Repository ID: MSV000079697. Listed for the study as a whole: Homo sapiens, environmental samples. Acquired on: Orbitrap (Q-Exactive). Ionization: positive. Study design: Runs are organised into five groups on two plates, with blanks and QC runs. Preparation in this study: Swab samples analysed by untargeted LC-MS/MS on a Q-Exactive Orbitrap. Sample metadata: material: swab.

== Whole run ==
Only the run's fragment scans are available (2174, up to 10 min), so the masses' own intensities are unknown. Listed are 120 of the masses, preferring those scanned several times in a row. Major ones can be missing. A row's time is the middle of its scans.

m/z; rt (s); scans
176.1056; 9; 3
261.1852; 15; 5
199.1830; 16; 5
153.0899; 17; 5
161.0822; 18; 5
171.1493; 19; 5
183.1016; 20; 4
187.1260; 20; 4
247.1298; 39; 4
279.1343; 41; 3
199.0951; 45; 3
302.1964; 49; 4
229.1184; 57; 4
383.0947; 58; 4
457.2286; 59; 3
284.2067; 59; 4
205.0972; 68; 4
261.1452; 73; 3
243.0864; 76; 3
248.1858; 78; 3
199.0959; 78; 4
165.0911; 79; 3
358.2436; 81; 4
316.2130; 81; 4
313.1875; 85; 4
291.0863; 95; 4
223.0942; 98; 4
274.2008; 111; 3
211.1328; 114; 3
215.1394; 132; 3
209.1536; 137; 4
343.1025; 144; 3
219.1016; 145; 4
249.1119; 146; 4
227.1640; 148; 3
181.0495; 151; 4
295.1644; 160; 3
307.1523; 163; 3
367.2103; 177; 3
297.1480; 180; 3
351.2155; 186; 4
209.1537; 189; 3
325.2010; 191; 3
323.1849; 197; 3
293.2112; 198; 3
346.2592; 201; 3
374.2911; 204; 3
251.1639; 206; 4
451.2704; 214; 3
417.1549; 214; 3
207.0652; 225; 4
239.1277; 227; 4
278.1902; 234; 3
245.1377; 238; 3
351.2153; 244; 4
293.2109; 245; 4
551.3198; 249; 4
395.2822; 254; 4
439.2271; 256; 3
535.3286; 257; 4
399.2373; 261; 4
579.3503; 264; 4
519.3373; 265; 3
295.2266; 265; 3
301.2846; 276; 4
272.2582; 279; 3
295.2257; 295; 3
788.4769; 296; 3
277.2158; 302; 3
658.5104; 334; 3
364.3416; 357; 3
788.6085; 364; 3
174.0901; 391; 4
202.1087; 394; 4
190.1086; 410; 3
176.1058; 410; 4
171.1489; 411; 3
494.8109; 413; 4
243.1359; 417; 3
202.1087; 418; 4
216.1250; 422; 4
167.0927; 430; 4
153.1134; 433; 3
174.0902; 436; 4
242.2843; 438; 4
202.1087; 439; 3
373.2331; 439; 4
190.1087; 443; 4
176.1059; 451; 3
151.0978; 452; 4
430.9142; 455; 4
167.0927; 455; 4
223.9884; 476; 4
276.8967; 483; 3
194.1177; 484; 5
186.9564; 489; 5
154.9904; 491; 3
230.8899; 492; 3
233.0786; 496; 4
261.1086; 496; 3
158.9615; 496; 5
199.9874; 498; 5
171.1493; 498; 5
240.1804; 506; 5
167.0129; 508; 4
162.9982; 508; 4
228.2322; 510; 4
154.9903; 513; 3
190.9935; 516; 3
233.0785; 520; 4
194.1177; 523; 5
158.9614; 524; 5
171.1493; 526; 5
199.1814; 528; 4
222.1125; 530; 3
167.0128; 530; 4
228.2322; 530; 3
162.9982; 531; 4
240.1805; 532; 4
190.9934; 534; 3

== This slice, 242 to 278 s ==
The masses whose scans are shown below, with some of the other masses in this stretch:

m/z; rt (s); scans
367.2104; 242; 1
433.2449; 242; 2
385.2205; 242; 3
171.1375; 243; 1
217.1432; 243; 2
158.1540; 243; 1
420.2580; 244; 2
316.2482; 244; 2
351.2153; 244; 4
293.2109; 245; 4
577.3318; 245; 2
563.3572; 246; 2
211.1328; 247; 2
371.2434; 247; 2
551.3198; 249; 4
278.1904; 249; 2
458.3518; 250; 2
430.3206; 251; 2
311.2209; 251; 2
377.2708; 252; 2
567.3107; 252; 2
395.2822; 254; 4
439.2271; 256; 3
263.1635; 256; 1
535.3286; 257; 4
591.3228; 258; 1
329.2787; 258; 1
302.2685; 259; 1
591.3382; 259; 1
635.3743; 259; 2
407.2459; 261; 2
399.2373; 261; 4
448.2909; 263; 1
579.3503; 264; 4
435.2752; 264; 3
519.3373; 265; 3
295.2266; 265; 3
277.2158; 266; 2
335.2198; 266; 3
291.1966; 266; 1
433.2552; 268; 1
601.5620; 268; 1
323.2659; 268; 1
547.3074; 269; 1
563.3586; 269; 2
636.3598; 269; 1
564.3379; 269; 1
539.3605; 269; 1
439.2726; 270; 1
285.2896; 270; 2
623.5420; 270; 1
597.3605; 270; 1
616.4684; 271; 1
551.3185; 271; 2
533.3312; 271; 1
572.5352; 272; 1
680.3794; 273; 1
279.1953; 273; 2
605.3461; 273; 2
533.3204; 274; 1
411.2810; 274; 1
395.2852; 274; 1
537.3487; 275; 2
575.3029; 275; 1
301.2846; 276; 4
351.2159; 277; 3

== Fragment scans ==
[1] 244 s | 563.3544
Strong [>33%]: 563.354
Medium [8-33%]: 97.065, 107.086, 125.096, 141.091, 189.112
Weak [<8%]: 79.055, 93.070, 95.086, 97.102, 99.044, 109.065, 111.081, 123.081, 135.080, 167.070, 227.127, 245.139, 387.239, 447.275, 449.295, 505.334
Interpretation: The ion is C30H52NaO8+. This ion alone may not settle the call.
Peaks:
  563.354 = C30H52NaO8+ (precursor)
  387.239 = C20H35O7+
  245.139 = C12H21O5+
  227.127 = C12H19O4+
  189.112 = C9H17O4+
  167.070 = C9H11O3+
  141.091 = C8H13O2+
  135.080 = C9H11O+
  125.096 = C8H13O+
  111.081 = C7H11O+
  109.065 = C7H9O+
  107.086 = C8H11+
  99.044 = C5H7O2+
  97.102 = C7H13+
  97.065 = C6H9O+
  95.086 = C7H11+
  93.070 = C7H9+
  79.055 = C6H7+

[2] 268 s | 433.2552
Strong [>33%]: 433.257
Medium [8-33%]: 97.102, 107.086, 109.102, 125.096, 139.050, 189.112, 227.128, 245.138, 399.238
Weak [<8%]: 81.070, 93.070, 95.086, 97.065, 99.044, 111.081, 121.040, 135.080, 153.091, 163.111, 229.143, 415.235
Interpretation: Best ion formula, uncertain: C23H38NaO6+. This ion alone may not settle the call.
Peaks:
  433.257 = C23H38NaO6+ (precursor)
  245.138 = C12H21O5+
  229.143 = C12H21O4+
  227.128 = C12H19O4+
  189.112 = C9H17O4+
  163.111 = C11H15O+
  153.091 = C9H13O2+
  135.080 = C9H11O+
  125.096 = C8H13O+
  111.081 = C7H11O+
  109.102 = C8H13+
  107.086 = C8H11+
  99.044 = C5H7O2+
  97.102 = C7H13+
  97.065 = C6H9O+
  95.086 = C7H11+
  93.070 = C7H9+
  81.070 = C6H9+

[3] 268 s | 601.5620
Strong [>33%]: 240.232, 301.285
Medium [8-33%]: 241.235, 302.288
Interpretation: Best ion formula, uncertain: C34H73N4O4+.
Peaks:
  301.285 = C17H37N2O2+
  240.232 = C15H30NO+

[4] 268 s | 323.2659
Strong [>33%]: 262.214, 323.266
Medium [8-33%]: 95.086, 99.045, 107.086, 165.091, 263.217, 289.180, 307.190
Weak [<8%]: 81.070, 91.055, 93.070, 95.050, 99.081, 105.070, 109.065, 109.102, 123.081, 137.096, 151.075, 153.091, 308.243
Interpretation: Likely lauramidopropyl dimethylamine oxide, CCCCCCCCCCCC(=O)NCCC[N+](C)(C)[O-] or a close isomer (C17H36N2O2, [M+Na]+). Class: Fatty Acyls. This ion alone may not settle the call.
Peaks:
  323.266 = C17H36N2NaO2+ (precursor)
  262.214 = C15H29NNaO+ (C2H7NO lost)
  153.091 = C9H13O2+
  137.096 = C9H13O+
  109.102 = C8H13+
  109.065 = C7H9O+
  107.086 = C8H11+
  105.070 = C8H9+
  99.081 = C6H11O+
  99.045 = C5H7O2+
  95.086 = C7H11+
  95.050 = C6H7O+
  93.070 = C7H9+
  91.055 = C7H7+
  81.070 = C6H9+

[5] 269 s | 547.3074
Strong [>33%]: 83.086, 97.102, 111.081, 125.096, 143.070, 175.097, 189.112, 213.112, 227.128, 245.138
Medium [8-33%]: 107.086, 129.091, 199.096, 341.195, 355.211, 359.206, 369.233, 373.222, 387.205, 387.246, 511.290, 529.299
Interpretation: Best ion formula, uncertain: C27H47O11+.
Peaks:
  529.299 = C27H45O10+ (H2O lost)
  511.290 = C27H43O9+ (2 H2O lost)
  373.222 = C19H33O7+
  359.206 = C18H31O7+
  355.211 = C19H31O6+
  341.195 = C18H29O6+
  245.138 = C12H21O5+
  227.128 = C12H19O4+
  213.112 = C11H17O4+
  199.096 = C10H15O4+
  189.112 = C9H17O4+
  175.097 = C8H15O4+
  143.070 = C7H11O3+
  129.091 = C7H13O2+
  125.096 = C8H13O+
  111.081 = C7H11O+
  107.086 = C8H11+
  97.102 = C7H13+
  83.086 = C6H11+

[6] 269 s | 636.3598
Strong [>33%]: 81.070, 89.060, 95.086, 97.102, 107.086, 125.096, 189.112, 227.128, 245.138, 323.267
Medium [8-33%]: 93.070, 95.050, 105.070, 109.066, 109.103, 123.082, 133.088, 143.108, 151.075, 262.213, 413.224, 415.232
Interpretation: Best ion formula, uncertain: C30H54NO13+. A better scan would help confirm this.
Peaks:
  415.232 = C21H35O8+
  245.138 = C12H21O5+
  227.128 = C12H19O4+
  189.112 = C9H17O4+
  151.075 = C9H11O2+
  125.096 = C8H13O+
  107.086 = C8H11+
  105.070 = C8H9+
  97.102 = C7H13+
  95.086 = C7H11+
  93.070 = C7H9+
  89.060 = C4H9O2+
  81.070 = C6H9+

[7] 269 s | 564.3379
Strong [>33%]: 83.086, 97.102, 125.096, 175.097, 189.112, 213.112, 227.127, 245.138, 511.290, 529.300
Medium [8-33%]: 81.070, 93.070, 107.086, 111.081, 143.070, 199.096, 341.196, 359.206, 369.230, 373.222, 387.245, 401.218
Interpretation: Best ion formula, uncertain: C27H50NO11+.
Peaks:
  529.300 = C27H45O10+ (H2O + NH3 lost)
  511.290 = C27H43O9+ (2 H2O + NH3 lost)
  401.218 = C20H33O8+
  373.222 = C19H33O7+
  359.206 = C18H31O7+
  341.196 = C18H29O6+
  245.138 = C12H21O5+
  227.127 = C12H19O4+
  213.112 = C11H17O4+
  199.096 = C10H15O4+
  189.112 = C9H17O4+
  175.097 = C8H15O4+
  143.070 = C7H11O3+
  125.096 = C8H13O+
  111.081 = C7H11O+
  107.086 = C8H11+
  97.102 = C7H13+
  93.070 = C7H9+
  83.086 = C6H11+
  81.070 = C6H9+

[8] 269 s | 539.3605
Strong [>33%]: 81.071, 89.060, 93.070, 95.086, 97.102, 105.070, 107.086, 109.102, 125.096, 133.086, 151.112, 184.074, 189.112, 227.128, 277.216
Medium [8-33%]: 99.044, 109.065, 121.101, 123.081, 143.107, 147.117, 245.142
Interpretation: By mass alone: 151.112 C10H15O+, 147.117 C11H15+, 143.107 C8H15O2+, 133.086 C6H13O3+, 125.096 C8H13O+, 121.101 C9H13+, 109.102 C8H13+, 109.065 C7H9O+, 107.086 C8H11+, 105.070 C8H9+, 99.044 C5H7O2+, 97.102 C7H13+, 95.086 C7H11+, 93.070 C7H9+, 89.060 C4H9O2+, 81.071 C6H9+. Possible markers: 133.086 (polyethylene glycol unit), 89.060 (polyethylene glycol unit). Tentative formulas, best first: C27H55O8S+, score 0.14.

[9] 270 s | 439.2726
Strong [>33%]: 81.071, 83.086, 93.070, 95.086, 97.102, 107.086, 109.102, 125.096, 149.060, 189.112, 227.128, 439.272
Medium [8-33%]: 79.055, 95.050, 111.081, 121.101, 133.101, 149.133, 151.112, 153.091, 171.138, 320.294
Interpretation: Tentative formulas, best first: C21H43O7S+, score 0.80. The first would be C21H42O7S as [M+H]+. If C21H43O7S+: assigned product ions: 227.128 C12H19O4+, 189.112 C9H17O4+, 171.138 C10H19O2+, 153.091 C9H13O2+, 151.112 C10H15O+, 149.133 C11H17+, 149.060 C9H9O2+, 133.101 C10H13+, 125.096 C8H13O+, 121.101 C9H13+, 111.081 C7H11O+, 109.102 C8H13+, 107.086 C8H11+, 97.102 C7H13+, 95.086 C7H11+, 95.050 C6H7O+, 93.070 C7H9+, 83.086 C6H11+, 81.071 C6H9+, 79.055 C6H7+.

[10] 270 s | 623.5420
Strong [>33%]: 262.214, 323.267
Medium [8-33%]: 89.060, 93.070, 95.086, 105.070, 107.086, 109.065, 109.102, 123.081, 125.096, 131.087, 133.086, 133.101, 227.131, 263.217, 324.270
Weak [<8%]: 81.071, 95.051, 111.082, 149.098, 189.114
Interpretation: Appears at about the same time as scan 4, and together they fit one molecule, C17H36N2O2, as [M+Na]+ there and [2M+Na]+ here. [2M+Na]+ of C17H36N2O2; a weak lead is lauramidopropyl dimethylamine oxide, CCCCCCCCCCCC(=O)NCCC[N+](C)(C)[O-] or something close to it. This ion alone may not settle the call.
Peaks:
  262.214 = C15H29NNaO+
  133.101 = C10H13+
  125.096 = C8H13O+
  109.065 = C7H9O+
  107.086 = C8H11+
  105.070 = C8H9+
  95.086 = C7H11+
  93.070 = C7H9+

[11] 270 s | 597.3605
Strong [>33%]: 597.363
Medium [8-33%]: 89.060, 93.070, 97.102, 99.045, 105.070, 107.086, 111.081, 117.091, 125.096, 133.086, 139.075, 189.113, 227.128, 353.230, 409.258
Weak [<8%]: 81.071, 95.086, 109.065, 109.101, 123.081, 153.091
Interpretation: By mass alone: 133.086 C6H13O3+, 125.096 C8H13O+, 117.091 C6H13O2+, 111.081 C7H11O+, 109.101 C8H13+, 109.065 C7H9O+, 107.086 C8H11+, 105.070 C8H9+, 99.045 C5H7O2+, 97.102 C7H13+, 95.086 C7H11+, 93.070 C7H9+, 89.060 C4H9O2+, 81.071 C6H9+. Possible markers: 133.086 (polyethylene glycol unit), 89.060 (polyethylene glycol unit).

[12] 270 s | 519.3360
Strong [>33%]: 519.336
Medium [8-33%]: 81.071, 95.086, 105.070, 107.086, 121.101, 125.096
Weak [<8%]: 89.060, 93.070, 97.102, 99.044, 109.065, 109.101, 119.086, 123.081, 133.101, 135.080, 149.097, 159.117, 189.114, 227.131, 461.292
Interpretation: By mass alone: 159.117 C12H15+, 149.097 C10H13O+, 135.080 C9H11O+, 133.101 C10H13+, 125.096 C8H13O+, 121.101 C9H13+, 119.086 C9H11+, 109.101 C8H13+, 109.065 C7H9O+, 107.086 C8H11+, 105.070 C8H9+, 99.044 C5H7O2+, 97.102 C7H13+, 95.086 C7H11+, 93.070 C7H9+, 89.060 C4H9O2+, 81.071 C6H9+. Possible markers: 89.060 (polyethylene glycol unit).

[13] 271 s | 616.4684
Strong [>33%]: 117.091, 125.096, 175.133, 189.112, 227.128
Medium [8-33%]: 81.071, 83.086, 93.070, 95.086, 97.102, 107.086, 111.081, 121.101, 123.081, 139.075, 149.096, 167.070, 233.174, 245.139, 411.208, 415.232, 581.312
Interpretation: By mass alone: 149.096 C10H13O+, 125.096 C8H13O+, 121.101 C9H13+, 117.091 C6H13O2+, 111.081 C7H11O+, 107.086 C8H11+, 97.102 C7H13+, 95.086 C7H11+, 93.070 C7H9+, 83.086 C6H11+, 81.071 C6H9+. Tentative formulas, best first: C34H67NO6P+, score 0.41; C36H62N3O5+, score 0.36.

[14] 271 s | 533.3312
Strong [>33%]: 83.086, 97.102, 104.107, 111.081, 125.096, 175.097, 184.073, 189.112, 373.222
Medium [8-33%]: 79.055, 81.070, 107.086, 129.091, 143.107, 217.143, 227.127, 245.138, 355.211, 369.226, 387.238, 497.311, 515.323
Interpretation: Precursor loses 2 H2O to 497.311. By mass alone: 143.107 C8H15O2+, 129.091 C7H13O2+, 125.096 C8H13O+, 111.081 C7H11O+, 107.086 C8H11+, 104.107 C5H14NO+, 97.102 C7H13+, 83.086 C6H11+, 81.070 C6H9+, 79.055 C6H7+. Possible markers: 104.107 (choline).

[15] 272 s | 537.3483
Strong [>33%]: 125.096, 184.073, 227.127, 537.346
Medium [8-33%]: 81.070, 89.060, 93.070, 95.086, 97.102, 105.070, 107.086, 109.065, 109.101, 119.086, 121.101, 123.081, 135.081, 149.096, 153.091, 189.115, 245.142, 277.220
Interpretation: By mass alone: 135.081 C9H11O+, 125.096 C8H13O+, 121.101 C9H13+, 119.086 C9H11+, 109.101 C8H13+, 109.065 C7H9O+, 107.086 C8H11+, 105.070 C8H9+, 97.102 C7H13+, 95.086 C7H11+, 93.070 C7H9+, 89.060 C4H9O2+, 81.070 C6H9+. Possible markers: 89.060 (polyethylene glycol unit).

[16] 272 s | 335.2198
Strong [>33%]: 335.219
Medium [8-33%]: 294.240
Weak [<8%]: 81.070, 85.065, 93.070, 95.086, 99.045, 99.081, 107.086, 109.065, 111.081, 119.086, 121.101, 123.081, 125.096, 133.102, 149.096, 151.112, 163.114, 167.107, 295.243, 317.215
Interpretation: By mass alone: 149.096 C10H13O+, 133.102 C10H13+, 125.096 C8H13O+, 121.101 C9H13+, 119.086 C9H11+, 111.081 C7H11O+, 109.065 C7H9O+, 107.086 C8H11+, 99.081 C6H11O+, 99.045 C5H7O2+, 95.086 C7H11+, 93.070 C7H9+, 85.065 C5H9O+, 81.070 C6H9+.

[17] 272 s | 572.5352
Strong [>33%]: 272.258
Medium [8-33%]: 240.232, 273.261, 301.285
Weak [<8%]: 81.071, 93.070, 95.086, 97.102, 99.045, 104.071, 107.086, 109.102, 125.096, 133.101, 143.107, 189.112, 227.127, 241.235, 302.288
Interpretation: By mass alone: 125.096 C8H13O+, 104.071 C4H10NO2+.

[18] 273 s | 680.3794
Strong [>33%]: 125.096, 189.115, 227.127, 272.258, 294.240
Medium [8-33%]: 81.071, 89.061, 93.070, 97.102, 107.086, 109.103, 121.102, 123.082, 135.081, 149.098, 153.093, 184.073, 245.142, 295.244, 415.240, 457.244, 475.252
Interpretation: By mass alone: 135.081 C9H11O+, 125.096 C8H13O+, 121.102 C9H13+, 107.086 C8H11+, 97.102 C7H13+, 93.070 C7H9+, 81.071 C6H9+.

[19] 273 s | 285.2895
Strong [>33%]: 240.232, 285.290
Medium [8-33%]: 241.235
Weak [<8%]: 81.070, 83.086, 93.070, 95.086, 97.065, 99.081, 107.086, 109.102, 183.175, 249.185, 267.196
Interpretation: Likely N-[3-(Dimethylamino)propyl]dodecanamide, CCCCCCCCCCCC(=O)NCCCN(C)C or a close isomer (C17H36N2O, [M+H]+).
Peaks:
  285.290 = C17H37N2O+ (precursor)
  240.232 = C15H30NO+ (C2H7N lost)
  95.086 = C7H11+

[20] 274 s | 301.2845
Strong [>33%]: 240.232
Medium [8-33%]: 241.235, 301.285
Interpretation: Likely lauramidopropyl dimethylamine oxide, CCCCCCCCCCCC(=O)NCCC[N+](C)(C)[O-] or a close isomer (C17H36N2O2, [M+H]+). Class: Fatty Acyls.
Peaks:
  301.285 = C17H37N2O2+ (precursor)
  240.232 = C15H30NO+ (C2H7NO lost)

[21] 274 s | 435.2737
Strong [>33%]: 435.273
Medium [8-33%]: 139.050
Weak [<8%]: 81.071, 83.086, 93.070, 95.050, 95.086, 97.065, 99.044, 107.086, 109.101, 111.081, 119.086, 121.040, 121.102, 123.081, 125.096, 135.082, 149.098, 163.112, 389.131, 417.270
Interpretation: The ion is C25H39O6+. A better scan would help confirm this.

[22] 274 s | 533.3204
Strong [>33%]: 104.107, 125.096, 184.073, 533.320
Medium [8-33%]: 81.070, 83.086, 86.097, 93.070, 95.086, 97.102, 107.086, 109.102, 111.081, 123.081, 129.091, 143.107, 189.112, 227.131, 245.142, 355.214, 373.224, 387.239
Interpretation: By mass alone: 143.107 C8H15O2+, 129.091 C7H13O2+, 125.096 C8H13O+, 111.081 C7H11O+, 109.102 C8H13+, 107.086 C8H11+, 104.107 C5H14NO+, 97.102 C7H13+, 95.086 C7H11+, 93.070 C7H9+, 86.097 C5H12N+, 83.086 C6H11+, 81.070 C6H9+. Possible markers: 104.107 (choline).

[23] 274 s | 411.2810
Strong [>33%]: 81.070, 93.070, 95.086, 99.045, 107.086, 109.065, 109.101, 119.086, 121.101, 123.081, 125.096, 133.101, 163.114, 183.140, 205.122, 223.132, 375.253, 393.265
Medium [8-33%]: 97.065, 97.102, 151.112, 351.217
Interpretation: By mass alone: 133.101 C10H13+, 125.096 C8H13O+, 121.101 C9H13+, 119.086 C9H11+, 109.101 C8H13+, 109.065 C7H9O+, 107.086 C8H11+, 99.045 C5H7O2+, 97.102 C7H13+, 97.065 C6H9O+, 95.086 C7H11+, 93.070 C7H9+, 81.070 C6H9+.

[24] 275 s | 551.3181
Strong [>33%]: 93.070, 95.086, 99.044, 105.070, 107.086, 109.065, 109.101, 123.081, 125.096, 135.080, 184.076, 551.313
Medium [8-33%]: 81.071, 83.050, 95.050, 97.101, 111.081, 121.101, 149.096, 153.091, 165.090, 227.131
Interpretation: By mass alone: 149.096 C10H13O+, 135.080 C9H11O+, 125.096 C8H13O+, 121.101 C9H13+, 111.081 C7H11O+, 109.101 C8H13+, 109.065 C7H9O+, 107.086 C8H11+, 105.070 C8H9+, 99.044 C5H7O2+, 97.101 C7H13+, 95.086 C7H11+, 95.050 C6H7O+, 93.070 C7H9+, 83.050 C5H7O+. Tentative formulas, best first: C25H47N2O11+, score 0.19.

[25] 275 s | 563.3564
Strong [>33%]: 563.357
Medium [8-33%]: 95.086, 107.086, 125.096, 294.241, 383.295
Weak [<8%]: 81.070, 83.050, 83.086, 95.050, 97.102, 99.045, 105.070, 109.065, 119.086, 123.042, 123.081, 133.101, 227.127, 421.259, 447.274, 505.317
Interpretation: Best ion formula, uncertain: C32H51O8+. A better scan would help confirm this.
Peaks:
  563.357 = C32H51O8+ (precursor)
  505.317 = C29H45O7+ (C3H6O lost)
  447.274 = C26H39O6+
  421.259 = C24H37O6+
  383.295 = C26H39O2+
  133.101 = C10H13+
  125.096 = C8H13O+
  119.086 = C9H11+
  109.065 = C7H9O+
  107.086 = C8H11+
  105.070 = C8H9+
  99.045 = C5H7O2+
  97.102 = C7H13+
  95.086 = C7H11+
  95.050 = C6H7O+
  83.086 = C6H11+
  83.050 = C5H7O+
  81.070 = C6H9+

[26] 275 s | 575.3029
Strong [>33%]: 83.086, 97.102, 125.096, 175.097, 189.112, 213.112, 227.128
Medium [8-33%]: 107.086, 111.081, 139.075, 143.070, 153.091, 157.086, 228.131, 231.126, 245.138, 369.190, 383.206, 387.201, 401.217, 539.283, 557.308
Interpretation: Best ion formula, uncertain: C28H47O12+.
Peaks:
  539.283 = C28H43O10+ (2 H2O lost)
  401.217 = C20H33O8+
  387.201 = C19H31O8+
  383.206 = C20H31O7+
  369.190 = C19H29O7+
  245.138 = C12H21O5+
  227.128 = C12H19O4+
  213.112 = C11H17O4+
  189.112 = C9H17O4+
  175.097 = C8H15O4+
  157.086 = C8H13O3+
  153.091 = C9H13O2+
  143.070 = C7H11O3+
  139.075 = C8H11O2+
  125.096 = C8H13O+
  111.081 = C7H11O+
  107.086 = C8H11+
  97.102 = C7H13+
  83.086 = C6H11+

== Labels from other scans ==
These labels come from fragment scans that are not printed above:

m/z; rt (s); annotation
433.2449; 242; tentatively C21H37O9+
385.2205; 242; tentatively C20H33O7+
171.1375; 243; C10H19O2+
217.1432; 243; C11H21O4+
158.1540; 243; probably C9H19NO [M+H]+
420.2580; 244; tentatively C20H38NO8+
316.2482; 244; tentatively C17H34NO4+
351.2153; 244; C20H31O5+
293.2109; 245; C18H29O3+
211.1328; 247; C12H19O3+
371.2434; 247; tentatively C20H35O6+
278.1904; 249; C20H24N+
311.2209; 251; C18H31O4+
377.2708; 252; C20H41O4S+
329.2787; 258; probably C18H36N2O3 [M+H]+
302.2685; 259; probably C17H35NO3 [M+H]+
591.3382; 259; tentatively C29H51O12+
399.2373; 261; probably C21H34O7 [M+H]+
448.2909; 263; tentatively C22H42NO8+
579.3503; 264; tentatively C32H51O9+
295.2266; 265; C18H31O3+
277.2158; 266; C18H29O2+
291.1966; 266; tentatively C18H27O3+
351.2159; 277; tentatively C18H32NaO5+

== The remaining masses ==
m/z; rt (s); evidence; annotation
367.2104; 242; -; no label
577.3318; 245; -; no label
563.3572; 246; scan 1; probably C30H52NaO8+
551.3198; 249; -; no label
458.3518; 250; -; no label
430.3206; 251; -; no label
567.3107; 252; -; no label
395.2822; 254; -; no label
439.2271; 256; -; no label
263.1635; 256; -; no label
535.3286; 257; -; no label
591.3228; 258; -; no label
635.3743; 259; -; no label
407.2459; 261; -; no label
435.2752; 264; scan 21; probably C25H39O6+
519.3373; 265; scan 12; no label
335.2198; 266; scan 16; no label
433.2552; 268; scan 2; tentatively C23H38NaO6+
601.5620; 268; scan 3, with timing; probably [2M+H]+ of the molecule that gives 323.2659 (likely lauramidopropyl dimethylamine oxide or an isomer), usually a lab contaminant
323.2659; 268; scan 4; likely lauramidopropyl dimethylamine oxide or an isomer, C17H36N2O2 [M+Na]+, usually a lab contaminant
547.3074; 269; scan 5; tentatively C27H47O11+
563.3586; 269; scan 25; tentatively C32H51O8+
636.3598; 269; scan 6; tentatively C30H54NO13+
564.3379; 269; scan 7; tentatively C27H50NO11+
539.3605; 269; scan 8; no label
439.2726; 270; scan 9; no label
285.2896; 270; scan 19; likely N-[3-(Dimethylamino)propyl]dodecanamide or an isomer, C17H36N2O [M+H]+, usually a lab contaminant
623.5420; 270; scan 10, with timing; probably [2M+Na]+ of the molecule that gives 323.2659 (likely lauramidopropyl dimethylamine oxide or an isomer), usually a lab contaminant
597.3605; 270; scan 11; no label
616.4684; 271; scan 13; no label
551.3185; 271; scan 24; no label
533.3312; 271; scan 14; no label
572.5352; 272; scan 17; no label
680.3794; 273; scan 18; no label
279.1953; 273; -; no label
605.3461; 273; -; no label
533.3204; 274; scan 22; no label
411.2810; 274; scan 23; no label
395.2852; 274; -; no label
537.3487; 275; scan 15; no label
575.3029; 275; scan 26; tentatively C28H47O12+
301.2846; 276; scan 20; likely lauramidopropyl dimethylamine oxide or an isomer, C17H36N2O2 [M+H]+, usually a lab contaminant

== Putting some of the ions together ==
- At 268 s, 3 masses probably come from one molecule, likely lauramidopropyl dimethylamine oxide or an isomer (C17H36N2O2), usually a lab contaminant: 323.2659 [M+Na]+, 601.5620 [2M+H]+ and 623.5420 [2M+Na]+.